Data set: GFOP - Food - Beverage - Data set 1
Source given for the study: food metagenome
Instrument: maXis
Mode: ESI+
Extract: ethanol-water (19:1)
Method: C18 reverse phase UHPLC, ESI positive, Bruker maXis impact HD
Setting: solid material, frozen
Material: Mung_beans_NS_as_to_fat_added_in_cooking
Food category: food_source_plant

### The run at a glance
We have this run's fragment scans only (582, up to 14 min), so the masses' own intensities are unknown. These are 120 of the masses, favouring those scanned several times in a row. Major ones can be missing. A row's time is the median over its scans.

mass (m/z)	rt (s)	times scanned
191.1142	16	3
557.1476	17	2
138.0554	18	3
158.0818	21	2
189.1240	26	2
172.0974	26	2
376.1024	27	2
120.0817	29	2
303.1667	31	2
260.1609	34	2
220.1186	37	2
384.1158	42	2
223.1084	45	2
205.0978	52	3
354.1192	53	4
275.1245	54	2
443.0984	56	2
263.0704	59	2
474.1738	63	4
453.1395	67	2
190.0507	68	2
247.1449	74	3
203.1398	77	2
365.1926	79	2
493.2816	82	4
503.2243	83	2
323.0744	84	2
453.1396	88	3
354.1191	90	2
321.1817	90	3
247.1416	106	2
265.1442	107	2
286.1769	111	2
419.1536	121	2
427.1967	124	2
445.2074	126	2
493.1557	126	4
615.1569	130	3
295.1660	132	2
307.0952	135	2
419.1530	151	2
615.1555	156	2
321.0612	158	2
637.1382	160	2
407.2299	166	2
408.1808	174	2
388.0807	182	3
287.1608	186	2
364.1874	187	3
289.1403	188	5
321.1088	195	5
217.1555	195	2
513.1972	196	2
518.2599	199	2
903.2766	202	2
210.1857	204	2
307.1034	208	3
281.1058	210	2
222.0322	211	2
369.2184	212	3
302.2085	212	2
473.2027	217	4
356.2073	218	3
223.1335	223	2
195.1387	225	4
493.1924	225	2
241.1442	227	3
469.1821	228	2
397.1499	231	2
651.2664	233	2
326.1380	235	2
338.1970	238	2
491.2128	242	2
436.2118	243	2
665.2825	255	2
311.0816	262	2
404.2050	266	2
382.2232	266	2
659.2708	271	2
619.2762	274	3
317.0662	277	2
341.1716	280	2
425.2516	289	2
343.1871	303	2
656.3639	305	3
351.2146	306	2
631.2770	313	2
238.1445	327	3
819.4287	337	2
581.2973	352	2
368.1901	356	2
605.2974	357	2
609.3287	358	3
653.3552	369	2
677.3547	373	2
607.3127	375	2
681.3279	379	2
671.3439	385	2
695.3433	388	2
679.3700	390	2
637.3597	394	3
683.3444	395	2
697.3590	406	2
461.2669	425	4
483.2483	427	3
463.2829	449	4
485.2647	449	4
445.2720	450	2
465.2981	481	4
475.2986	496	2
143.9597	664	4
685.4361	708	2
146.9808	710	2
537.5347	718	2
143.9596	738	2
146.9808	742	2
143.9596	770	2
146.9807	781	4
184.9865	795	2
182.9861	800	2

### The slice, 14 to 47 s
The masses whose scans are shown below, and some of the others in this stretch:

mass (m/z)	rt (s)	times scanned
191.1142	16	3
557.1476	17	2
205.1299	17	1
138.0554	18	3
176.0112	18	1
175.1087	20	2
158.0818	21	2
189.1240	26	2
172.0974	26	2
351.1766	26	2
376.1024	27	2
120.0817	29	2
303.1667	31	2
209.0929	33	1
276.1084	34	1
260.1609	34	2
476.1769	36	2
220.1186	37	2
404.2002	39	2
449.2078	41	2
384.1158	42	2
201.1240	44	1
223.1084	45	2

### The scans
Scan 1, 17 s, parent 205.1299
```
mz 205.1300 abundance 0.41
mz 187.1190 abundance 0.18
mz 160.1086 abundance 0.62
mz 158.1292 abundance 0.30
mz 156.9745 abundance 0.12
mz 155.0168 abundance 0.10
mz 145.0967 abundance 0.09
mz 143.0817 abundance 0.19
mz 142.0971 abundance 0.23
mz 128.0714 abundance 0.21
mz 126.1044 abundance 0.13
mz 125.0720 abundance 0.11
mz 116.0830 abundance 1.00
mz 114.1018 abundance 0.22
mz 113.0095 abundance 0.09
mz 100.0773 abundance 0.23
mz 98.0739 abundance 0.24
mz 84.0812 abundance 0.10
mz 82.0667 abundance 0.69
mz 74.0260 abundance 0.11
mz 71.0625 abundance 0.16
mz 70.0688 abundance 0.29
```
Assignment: Best ion formula, uncertain: C7H17N4O3+.

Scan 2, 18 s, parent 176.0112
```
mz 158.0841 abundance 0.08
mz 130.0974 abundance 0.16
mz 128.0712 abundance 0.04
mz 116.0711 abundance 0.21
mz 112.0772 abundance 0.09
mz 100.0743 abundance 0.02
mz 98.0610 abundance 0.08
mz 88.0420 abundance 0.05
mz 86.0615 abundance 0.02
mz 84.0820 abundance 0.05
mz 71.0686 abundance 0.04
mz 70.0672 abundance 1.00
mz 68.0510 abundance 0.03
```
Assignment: Best ion formula, uncertain: C7H7KNO2+. Another ion of the same compound would help confirm this. Some main peaks are unassigned, so the spectrum may be mixed.

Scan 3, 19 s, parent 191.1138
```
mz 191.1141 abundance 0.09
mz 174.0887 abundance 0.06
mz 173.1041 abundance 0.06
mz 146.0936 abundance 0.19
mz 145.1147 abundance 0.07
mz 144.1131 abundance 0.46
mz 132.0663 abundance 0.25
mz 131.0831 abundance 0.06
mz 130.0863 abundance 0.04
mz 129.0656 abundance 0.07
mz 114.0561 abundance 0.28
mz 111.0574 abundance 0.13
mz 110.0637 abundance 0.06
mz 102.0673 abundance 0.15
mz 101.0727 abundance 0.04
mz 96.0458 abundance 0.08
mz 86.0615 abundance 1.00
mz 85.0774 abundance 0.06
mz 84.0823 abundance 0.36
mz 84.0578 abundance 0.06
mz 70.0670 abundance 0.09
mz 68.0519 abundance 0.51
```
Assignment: Likely formula C6H14N4O3 ([M+H]+, ion C6H15N4O3+).

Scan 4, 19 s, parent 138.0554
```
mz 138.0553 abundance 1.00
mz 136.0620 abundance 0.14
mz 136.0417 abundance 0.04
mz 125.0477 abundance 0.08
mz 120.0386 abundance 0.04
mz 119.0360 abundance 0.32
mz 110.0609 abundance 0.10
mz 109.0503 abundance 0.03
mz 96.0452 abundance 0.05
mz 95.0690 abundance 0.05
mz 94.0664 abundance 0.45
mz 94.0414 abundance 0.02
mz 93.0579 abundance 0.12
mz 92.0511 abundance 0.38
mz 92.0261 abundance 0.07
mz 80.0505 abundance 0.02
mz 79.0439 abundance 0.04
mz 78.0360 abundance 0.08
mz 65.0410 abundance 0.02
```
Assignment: Ion formula C7H8NO2+; adduct and structure open. A better scan would help confirm this.

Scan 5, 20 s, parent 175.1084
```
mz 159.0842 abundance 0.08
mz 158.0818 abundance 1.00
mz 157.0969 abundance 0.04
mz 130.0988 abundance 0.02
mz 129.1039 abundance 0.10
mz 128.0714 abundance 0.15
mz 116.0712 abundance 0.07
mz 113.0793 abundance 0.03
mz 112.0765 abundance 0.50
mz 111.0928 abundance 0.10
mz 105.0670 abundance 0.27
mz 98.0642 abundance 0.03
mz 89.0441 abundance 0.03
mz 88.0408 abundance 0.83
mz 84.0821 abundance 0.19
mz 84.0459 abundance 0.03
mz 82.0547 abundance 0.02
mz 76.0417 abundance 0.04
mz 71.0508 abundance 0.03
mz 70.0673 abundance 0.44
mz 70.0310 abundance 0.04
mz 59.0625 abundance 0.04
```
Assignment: Likely formula C7H14N2O3 ([M+H]+, ion C7H15N2O3+).
Peaks: 84.0821 C5H10N+ (C2H5NO3 lost) | 105.0670 C3H9N2O2+ (C4H6O lost) | 111.0928 C6H11N2+ (CH2O2 + H2O lost) | 112.0765 C6H10NO+ (CH5NO2 lost) | 116.0712 C5H10NO2+ (C2H5NO lost) | 128.0714 C6H10NO2+ (CH5NO lost) | 157.0969 C7H13N2O2+ (H2O lost) | 158.0818 C7H12NO3+ (NH3 lost)
Structure candidates for C7H14N2O3 [M+H]+, most likely first: 21% 2-amino-3-(butanoylamino)propanoic acid, CCCC(=O)NCC(N)C(=O)O | 7% CCCC(=O)NC(CN)C(=O)O (in silico) | 72% other

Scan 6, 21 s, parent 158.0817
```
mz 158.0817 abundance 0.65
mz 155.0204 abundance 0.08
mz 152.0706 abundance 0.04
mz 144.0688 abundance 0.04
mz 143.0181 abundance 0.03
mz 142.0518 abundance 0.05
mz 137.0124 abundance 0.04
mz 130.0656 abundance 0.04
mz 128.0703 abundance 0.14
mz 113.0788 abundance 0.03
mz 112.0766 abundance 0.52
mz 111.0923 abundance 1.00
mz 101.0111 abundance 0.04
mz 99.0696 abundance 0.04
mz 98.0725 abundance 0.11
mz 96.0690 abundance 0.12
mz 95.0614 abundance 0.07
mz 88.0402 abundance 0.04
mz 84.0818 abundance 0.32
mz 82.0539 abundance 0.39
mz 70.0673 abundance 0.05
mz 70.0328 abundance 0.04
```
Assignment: Appears at about the same time as scan 5, and together they fit one molecule, C7H14N2O3, as [M+H]+ there and [M+H-NH3]+ here. So this ion is probably C7H12NO3+.

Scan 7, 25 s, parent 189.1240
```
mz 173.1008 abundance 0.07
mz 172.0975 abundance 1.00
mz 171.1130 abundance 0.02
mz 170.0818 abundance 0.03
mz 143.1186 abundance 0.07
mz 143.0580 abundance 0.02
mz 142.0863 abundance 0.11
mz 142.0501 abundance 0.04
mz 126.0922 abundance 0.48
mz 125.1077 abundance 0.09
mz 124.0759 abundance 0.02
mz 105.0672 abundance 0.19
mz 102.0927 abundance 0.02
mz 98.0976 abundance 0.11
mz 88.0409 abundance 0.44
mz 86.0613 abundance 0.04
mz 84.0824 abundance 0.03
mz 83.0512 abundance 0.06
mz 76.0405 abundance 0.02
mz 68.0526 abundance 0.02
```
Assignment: Ion formula C8H17N2O3+; adduct and structure open.
Peaks: 86.0613 C4H8NO+ (C4H9NO2 lost) | 98.0976 C6H12N+ (C2H5NO3 lost) | 105.0672 C3H9N2O2+ (C5H8O lost) | 125.1077 C7H13N2+ (CH2O2 + H2O lost) | 126.0922 C7H12NO+ (CH5NO2 lost) | 142.0863 C7H12NO2+ (CH5NO lost) | 143.1186 C7H15N2O+ (CH2O2 lost) | 172.0975 C8H14NO3+ (NH3 lost)

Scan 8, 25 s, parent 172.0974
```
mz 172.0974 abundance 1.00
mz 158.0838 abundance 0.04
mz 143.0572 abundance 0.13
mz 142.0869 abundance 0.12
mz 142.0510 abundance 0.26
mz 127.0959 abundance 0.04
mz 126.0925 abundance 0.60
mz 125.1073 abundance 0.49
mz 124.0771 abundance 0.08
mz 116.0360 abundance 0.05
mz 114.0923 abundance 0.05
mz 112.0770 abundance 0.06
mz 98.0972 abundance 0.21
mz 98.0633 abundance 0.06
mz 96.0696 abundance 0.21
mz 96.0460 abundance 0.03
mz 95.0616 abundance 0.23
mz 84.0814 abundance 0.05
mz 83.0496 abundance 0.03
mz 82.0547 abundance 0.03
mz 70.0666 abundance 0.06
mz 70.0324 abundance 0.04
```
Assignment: Likely formula C8H13NO3 ([M+H]+, ion C8H14NO3+).
Peaks: 83.0496 C5H7O+ (C3H7NO2 lost) | 84.0814 C5H10N+ (C3H4O3 lost) | 98.0972 C6H12N+ (C2H2O3 lost) | 112.0770 C6H10NO+ (C2H4O2 lost) | 114.0923 C6H12NO+ (C2H2O2 lost) | 124.0771 C7H10NO+ (CH4O2 lost) | 126.0925 C7H12NO+ (CH2O2 lost) | 142.0510 C6H8NO3+ (C2H6 lost) | 142.0869 C7H12NO2+ (CH2O lost) | 172.0974 C8H14NO3+ precursor

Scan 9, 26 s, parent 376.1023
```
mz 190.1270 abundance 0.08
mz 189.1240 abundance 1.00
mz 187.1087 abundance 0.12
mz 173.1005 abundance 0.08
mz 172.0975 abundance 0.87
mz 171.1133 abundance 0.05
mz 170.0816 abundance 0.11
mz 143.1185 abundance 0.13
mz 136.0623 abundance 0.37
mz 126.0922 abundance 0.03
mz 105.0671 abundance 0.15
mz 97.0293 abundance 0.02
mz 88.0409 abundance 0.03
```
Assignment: Likely formula C12H18N5O7P ([M+H]+, ion C12H19N5O7P+). A better scan would help confirm this.
Peaks: 105.0671 C3H9N2O2+ | 136.0623 C5H6N5+ | 143.1185 C7H15N2O+ | 171.1133 C8H15N2O2+ | 187.1087 C8H15N2O3+ (C4H4N3O4P lost) | 189.1240 C8H17N2O3+ (C4H2N3O4P lost)
Structure candidates for C12H18N5O7P [M+H]+, most likely first: 10% CCOP(=O)(O)OC1C(CO)OC(n2cnc3c(N)ncnc32)C1O (in silico) | 6% CCOP(=O)(O)OC1C(O)C(CO)OC1n1cnc2c(N)ncnc21 (in silico) | 84% other

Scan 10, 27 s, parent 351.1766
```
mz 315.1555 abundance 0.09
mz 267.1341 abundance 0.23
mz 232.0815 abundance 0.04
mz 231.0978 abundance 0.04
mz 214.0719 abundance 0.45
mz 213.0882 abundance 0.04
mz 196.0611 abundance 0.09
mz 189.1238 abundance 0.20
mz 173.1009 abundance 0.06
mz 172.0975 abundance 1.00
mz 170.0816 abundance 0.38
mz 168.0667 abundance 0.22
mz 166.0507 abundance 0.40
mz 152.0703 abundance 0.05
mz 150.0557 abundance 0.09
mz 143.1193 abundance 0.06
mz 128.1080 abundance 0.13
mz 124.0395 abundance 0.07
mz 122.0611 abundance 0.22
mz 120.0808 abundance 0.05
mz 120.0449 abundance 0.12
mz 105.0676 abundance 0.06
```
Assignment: Likely formula C14H26N2O8 ([M+H]+, ion C14H27N2O8+). Likely class: Carboxylic acids and derivatives. A better scan would help confirm this.
Peaks: 120.0449 C7H6NO+ | 120.0808 C8H10N+ | 122.0611 C7H8NO+ | 124.0395 C6H6NO2+ | 128.1080 C7H14NO+ | 143.1193 C7H15N2O+ | 150.0557 C8H8NO2+ | 152.0703 C8H10NO2+ | 166.0507 C8H8NO3+ | 168.0667 C8H10NO3+ | 170.0816 C8H12NO3+ (C6H15NO5 lost) | 172.0975 C8H14NO3+ (C6H13NO5 lost) | 189.1238 C8H17N2O3+ (C6H10O5 lost) | 231.0978 C9H15N2O5+ (C5H12O3 lost) | 232.0815 C9H14NO6+ (C5H13NO2 lost) | 267.1341 C13H19N2O4+ | 315.1555 C14H23N2O6+ (2 H2O lost)
Structure candidates for C14H26N2O8 [M+H]+, most likely first: 9% CC(C)CC(NCC(=O)C(O)C(O)C(O)CO)C(=O)NCC(=O)O (in silico) | 4% CCC(C)C(NCC(=O)C(O)C(O)C(O)CO)C(=O)NCC(=O)O (in silico) | 87% other

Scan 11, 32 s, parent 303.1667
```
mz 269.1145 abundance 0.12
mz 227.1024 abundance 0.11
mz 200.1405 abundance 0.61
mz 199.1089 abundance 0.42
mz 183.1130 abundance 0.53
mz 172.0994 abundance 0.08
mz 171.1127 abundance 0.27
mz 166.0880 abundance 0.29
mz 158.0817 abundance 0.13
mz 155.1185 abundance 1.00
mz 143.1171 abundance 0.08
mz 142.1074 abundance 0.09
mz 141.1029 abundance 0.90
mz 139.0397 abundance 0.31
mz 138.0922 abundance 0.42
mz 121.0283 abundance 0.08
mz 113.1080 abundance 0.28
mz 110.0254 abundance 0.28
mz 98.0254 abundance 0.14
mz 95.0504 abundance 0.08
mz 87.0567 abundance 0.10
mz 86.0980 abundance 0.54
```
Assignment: Likely formula C12H22N4O5 ([M+H]+, ion C12H23N4O5+). Likely class: Polypeptides.
Peaks: 95.0504 C6H7O+ | 113.1080 C6H13N2+ (C6H10N2O5 lost) | 121.0283 C7H5O2+ | 138.0922 C8H12NO+ (C4H11N3O4 lost) | 139.0397 C7H7O3+ (C5H16N4O2 lost) | 141.1029 C7H13N2O+ (C5H10N2O4 lost) | 155.1185 C8H15N2O+ (C4H8N2O4 lost) | 158.0817 C7H12NO3+ (C5H11N3O2 lost) | 166.0880 C9H12NO2+ (C3H11N3O3 lost) | 171.1127 C8H15N2O2+ (C4H8N2O3 lost) | 183.1130 C9H15N2O2+ (C3H8N2O3 lost) | 199.1089 C9H15N2O3+ (C3H8N2O2 lost) | 200.1405 C9H18N3O2+ (C3H5NO3 lost) | 227.1024 C10H15N2O4+ (C2H8N2O lost)

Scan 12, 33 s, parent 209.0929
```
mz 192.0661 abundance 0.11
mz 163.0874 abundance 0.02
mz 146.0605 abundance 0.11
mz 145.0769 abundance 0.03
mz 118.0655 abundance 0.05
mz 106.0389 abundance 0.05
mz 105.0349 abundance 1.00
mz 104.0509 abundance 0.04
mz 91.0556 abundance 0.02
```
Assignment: Likely formula C10H12N2O3 ([M+H]+, ion C10H13N2O3+).
Peaks: 105.0349 C7H5O+ (C3H8N2O2 lost) | 118.0655 C8H8N+ (C2H5NO3 lost) | 146.0605 C9H8NO+ (CH5NO2 lost) | 192.0661 C10H10NO3+ (NH3 lost)
Structure candidates for C10H12N2O3 [M+H]+, most likely first: 22% 3-amino-2-benzamidopropanoic acid, NCC(NC(=O)c1ccccc1)C(=O)O | 5% 3-(Benzoylamino)-Alanine, NC(CNC(=O)c1ccccc1)C(=O)O | 73% other

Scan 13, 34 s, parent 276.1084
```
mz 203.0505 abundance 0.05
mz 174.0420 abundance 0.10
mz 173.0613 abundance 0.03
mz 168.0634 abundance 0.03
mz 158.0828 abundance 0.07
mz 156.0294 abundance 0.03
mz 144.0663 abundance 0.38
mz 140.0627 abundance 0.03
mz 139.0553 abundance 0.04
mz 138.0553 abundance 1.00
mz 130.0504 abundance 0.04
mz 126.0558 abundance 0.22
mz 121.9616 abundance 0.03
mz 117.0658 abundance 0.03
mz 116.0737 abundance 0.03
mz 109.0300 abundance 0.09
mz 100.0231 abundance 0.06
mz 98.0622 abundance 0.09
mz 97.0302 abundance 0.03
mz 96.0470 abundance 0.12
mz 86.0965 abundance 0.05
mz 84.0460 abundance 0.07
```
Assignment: Likely N-Acetylmuramic Acid, CC(=O)NC1C(O)OC(CO)C(O)C1OC(C)C(=O)O (C11H19NO8, [M+H-H2O]+). Likely class: Organooxygen compounds.
Peaks: 86.0965 C5H12N+ (C6H6O7 lost) | 126.0558 C6H8NO2+ (C5H10O5 lost) | 138.0553 C7H8NO2+ (C4H10O5 lost) | 144.0663 C6H10NO3+ (C5H8O4 lost) | 158.0828 C7H12NO3+ (C4H6O4 lost)
Structure candidates, most likely first: 74% N-Acetylmuramic Acid, CC(=O)NC1C(O)OC(CO)C(O)C1OC(C)C(=O)O as [M+H-H2O]+ | 13% CC(O)=NC1C2OCC(O2)C(O)C1OC(C)C(=O)O as [M+H]+ | 13% other

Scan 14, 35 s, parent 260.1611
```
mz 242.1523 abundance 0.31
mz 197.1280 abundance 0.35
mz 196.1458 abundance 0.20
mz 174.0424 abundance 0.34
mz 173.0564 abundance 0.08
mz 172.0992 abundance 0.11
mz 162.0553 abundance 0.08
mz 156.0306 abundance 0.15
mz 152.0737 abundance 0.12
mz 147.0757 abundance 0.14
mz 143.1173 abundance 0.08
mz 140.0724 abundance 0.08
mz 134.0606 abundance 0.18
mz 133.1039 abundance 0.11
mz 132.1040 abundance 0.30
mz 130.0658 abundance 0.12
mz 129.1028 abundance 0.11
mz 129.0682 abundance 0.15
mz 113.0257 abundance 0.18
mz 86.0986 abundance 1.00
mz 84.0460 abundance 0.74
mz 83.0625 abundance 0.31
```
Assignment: Likely formula C11H21N3O4 ([M+H]+, ion C11H22N3O4+). Some main peaks are unassigned, so the spectrum may be mixed.

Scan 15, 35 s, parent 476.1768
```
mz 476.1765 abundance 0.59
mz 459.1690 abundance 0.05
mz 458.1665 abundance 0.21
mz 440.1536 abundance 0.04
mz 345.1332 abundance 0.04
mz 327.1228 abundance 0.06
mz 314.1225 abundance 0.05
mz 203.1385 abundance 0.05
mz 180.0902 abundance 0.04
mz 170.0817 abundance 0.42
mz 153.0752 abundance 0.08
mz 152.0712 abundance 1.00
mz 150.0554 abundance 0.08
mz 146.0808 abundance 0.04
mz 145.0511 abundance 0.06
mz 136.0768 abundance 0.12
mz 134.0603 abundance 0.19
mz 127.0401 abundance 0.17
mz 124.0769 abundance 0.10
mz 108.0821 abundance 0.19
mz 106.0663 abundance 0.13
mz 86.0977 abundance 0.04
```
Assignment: [M+H]+ of C20H29NO12; a weak lead is Cc1ncc(COC2OC(COC(=O)CC(C)(O)CC(=O)O)C(O)C(O)C2O)c(CO)c1O or something close to it.
Peaks: 86.0977 C5H12N+ | 106.0663 C7H8N+ | 108.0821 C7H10N+ | 124.0769 C7H10NO+ | 127.0401 C6H7O3+ | 134.0603 C8H8NO+ | 136.0768 C8H10NO+ | 145.0511 C6H9O4+ | 150.0554 C8H8NO2+ | 152.0712 C8H10NO2+ | 170.0817 C8H12NO3+ | 327.1228 C19H19O5+ | 345.1332 C19H21O6+ | 458.1665 C20H28NO11+ (H2O lost) | 476.1765 C20H30NO12+ precursor
Structure candidates for C20H29NO12 [M+H]+, most likely first: 23% Cc1ncc(COC2OC(COC(=O)CC(C)(O)CC(=O)O)C(O)C(O)C2O)c(CO)c1O | 77% other

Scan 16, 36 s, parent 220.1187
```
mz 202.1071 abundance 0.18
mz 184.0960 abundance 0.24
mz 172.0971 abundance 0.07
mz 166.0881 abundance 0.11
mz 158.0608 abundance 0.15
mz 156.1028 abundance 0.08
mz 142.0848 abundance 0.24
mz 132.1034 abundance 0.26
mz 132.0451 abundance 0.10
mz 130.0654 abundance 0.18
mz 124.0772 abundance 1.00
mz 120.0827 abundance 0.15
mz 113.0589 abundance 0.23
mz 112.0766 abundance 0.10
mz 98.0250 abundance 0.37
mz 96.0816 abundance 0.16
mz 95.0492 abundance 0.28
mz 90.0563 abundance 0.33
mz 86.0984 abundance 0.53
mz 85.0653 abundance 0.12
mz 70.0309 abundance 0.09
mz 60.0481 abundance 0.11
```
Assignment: Tentatively pantothenic acid, CC(C)(CO)C(O)C(=O)NCCC(=O)O (C9H17NO5, [M+H]+).
Peaks: 85.0653 C5H9O+ (C4H9NO4 lost) | 90.0563 C3H8NO2+ (C6H10O3 lost) | 95.0492 C6H7O+ | 96.0816 C6H10N+ (C3H8O5 lost) | 98.0250 C4H4NO2+ | 112.0766 C6H10NO+ (C3H8O4 lost) | 124.0772 C7H10NO+ | 130.0654 C9H8N+ | 132.0451 C8H6NO+ | 132.1034 C6H14NO2+ (C3H4O3 lost) | 156.1028 C8H14NO2+ (CH2O2 + H2O lost) | 172.0971 C8H14NO3+ (CH4O2 lost) | 202.1071 C9H16NO4+ (H2O lost)
Structure candidates for C9H17NO5 [M+H]+, most likely first: 63% pantothenic acid, CC(C)(CO)C(O)C(=O)NCCC(=O)O | 8% 3-[(3,5-dihydroxy-3-methylpentanoyl)amino]propanoic acid, CC(O)(CCO)CC(=O)NCCC(=O)O | 4% 3-[(2,4-dihydroxy-4-methylpentanoyl)amino]propanoic acid, CC(C)(O)CC(O)C(=O)NCCC(=O)O | 4% 3-[(2,5-dihydroxy-4-methylpentanoyl)amino]propanoic acid, CC(CO)CC(O)C(=O)NCCC(=O)O | 21% other

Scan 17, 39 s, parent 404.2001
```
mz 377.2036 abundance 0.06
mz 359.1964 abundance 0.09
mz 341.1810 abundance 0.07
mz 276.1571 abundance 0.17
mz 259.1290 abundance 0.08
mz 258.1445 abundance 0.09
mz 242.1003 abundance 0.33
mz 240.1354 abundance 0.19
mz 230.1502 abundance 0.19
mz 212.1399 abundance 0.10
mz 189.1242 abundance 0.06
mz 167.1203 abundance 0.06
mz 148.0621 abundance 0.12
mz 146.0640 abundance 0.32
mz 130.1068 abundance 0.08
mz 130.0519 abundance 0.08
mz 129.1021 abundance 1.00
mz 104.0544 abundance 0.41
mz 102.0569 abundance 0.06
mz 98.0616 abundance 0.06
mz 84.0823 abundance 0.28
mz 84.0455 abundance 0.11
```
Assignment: Low-mass fragments fit 84.0455 C4H6NO+. No confident formula. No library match.

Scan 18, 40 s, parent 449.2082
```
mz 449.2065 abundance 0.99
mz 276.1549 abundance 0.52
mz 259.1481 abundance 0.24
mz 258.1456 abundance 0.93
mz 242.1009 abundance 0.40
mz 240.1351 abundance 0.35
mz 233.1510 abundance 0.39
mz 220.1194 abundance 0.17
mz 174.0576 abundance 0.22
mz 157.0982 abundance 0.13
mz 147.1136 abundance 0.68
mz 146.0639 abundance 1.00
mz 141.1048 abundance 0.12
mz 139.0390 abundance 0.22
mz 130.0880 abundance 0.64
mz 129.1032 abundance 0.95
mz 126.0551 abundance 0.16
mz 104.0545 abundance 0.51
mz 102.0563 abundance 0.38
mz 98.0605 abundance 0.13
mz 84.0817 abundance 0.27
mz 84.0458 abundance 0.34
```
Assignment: Likely formula C18H32N4O7S ([M+H]+, ion C18H33N4O7S+). Likely class: Polypeptides.
Peaks: 84.0817 C5H10N+ | 98.0605 C5H8NO+ | 102.0563 C4H8NO2+ | 126.0551 C6H8NO2+ | 129.1032 C6H13N2O+ | 139.0390 C7H7O3+ | 146.0639 C6H12NOS+ | 147.1136 C6H15N2O2+ | 157.0982 C7H13N2O2+ | 220.1194 C9H18NO5+ | 233.1510 C10H21N2O4+ | 240.1351 C11H18N3O3+ | 242.1009 C15H16NS+ | 258.1456 C11H20N3O4+ (C7H13NO3S lost) | 449.2065 C18H33N4O7S+ precursor
Structure candidates for C18H32N4O7S [M+H]+, most likely first: 15% CSCCC(NC(C)=O)C(=O)NC(CCC(=O)O)C(=O)NC(CCCCN)C(=O)O (in silico) | 85% other

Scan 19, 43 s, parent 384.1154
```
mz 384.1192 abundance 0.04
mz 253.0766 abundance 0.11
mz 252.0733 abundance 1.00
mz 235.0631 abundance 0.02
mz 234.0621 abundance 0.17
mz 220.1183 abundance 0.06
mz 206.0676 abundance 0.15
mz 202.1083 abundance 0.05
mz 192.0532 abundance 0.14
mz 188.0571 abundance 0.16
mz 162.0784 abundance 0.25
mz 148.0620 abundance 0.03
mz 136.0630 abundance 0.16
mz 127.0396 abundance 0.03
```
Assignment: [M+H]+, C14H17N5O8, O=C(O)CC(Nc1ncnc2c1ncn2C1OC(CO)C(O)C1O)C(=O)O, S-N6-succinyladenosine [level 2].
Peaks: 136.0630 C5H6N5+ protonated adenine | 162.0784 C7H8N5+ | 192.0532 C7H6N5O2+ (C7H12O6 lost) | 252.0733 C9H10N5O4+ (C5H8O4 lost) | 384.1192 C14H18N5O8+ precursor

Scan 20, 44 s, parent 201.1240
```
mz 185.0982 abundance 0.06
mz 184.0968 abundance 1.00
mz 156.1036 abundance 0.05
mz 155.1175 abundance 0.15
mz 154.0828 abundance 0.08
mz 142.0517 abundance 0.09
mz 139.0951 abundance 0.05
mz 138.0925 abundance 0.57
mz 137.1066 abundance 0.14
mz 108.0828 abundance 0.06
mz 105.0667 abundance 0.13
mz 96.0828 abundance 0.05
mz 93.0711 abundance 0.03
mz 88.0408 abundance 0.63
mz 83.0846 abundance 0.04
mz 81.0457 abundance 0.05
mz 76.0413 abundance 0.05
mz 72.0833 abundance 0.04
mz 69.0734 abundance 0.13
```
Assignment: Likely formula C9H16N2O3 ([M+H]+, ion C9H17N2O3+).
Peaks: 81.0457 C4H5N2+ (C5H12O3 lost) | 105.0667 C3H9N2O2+ (C6H8O lost) | 138.0925 C8H12NO+ (CH5NO2 lost) | 156.1036 C8H14NO2+ (CH3NO lost) | 184.0968 C9H14NO3+ (NH3 lost)

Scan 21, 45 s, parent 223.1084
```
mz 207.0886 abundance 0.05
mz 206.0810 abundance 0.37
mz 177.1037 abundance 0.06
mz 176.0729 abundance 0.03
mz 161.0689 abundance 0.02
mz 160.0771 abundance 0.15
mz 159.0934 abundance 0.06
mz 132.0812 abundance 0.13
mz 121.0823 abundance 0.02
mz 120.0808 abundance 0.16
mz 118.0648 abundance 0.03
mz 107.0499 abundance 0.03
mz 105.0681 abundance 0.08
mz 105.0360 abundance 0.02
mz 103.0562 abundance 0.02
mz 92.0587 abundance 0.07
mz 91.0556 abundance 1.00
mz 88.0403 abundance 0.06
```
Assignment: Likely formula C11H14N2O3 ([M+H]+, ion C11H15N2O3+).

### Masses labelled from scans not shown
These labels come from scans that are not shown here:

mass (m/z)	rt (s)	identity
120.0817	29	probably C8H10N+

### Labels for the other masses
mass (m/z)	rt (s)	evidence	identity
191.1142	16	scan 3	probably C6H14N4O3 [M+H]+
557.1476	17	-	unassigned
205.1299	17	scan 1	tentatively C7H17N4O3+
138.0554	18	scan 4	probably C7H8NO2+
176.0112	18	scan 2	tentatively C7H7KNO2+ (the spectrum may be mixed)
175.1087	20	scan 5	probably C7H14N2O3 [M+H]+
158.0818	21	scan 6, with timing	probably [M+H-NH3]+ of the molecule that gives 175.1087 (C7H14N2O3)
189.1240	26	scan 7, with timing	probably [M+NH4]+ of the molecule that gives 172.0974 (C8H13NO3)
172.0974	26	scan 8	probably C8H13NO3 [M+H]+
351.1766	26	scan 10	probably C14H26N2O8 [M+H]+
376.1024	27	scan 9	probably C12H18N5O7P [M+H]+
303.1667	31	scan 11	probably C12H22N4O5 [M+H]+
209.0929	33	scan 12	probably C10H12N2O3 [M+H]+
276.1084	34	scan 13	likely N-Acetylmuramic Acid, C11H19NO8 [M+H-H2O]+
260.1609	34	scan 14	probably C11H21N3O4 [M+H]+ (the spectrum may be mixed)
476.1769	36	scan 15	tentatively Cc1ncc(COC2OC(COC(=O)CC(C)(O)CC(=O)O)C(O)C(O)C2O)c(CO)c1O or an isomer, C20H29NO12 [M+H]+
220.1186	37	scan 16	tentatively pantothenic acid, C9H17NO5 [M+H]+
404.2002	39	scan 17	unassigned
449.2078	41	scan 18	probably C18H32N4O7S [M+H]+
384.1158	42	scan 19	putatively S-N6-succinyladenosine, C14H17N5O8 [M+H]+
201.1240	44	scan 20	probably C9H16N2O3 [M+H]+
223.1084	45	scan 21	probably C11H14N2O3 [M+H]+

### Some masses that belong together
- At 20 s, 2 masses probably come from one molecule, C7H14N2O3: 175.1087 [M+H]+ and 158.0818 [M+H-NH3]+.
- At 26 s, 2 masses probably come from one molecule, C8H13NO3: 172.0974 [M+H]+ and 189.1240 [M+NH4]+.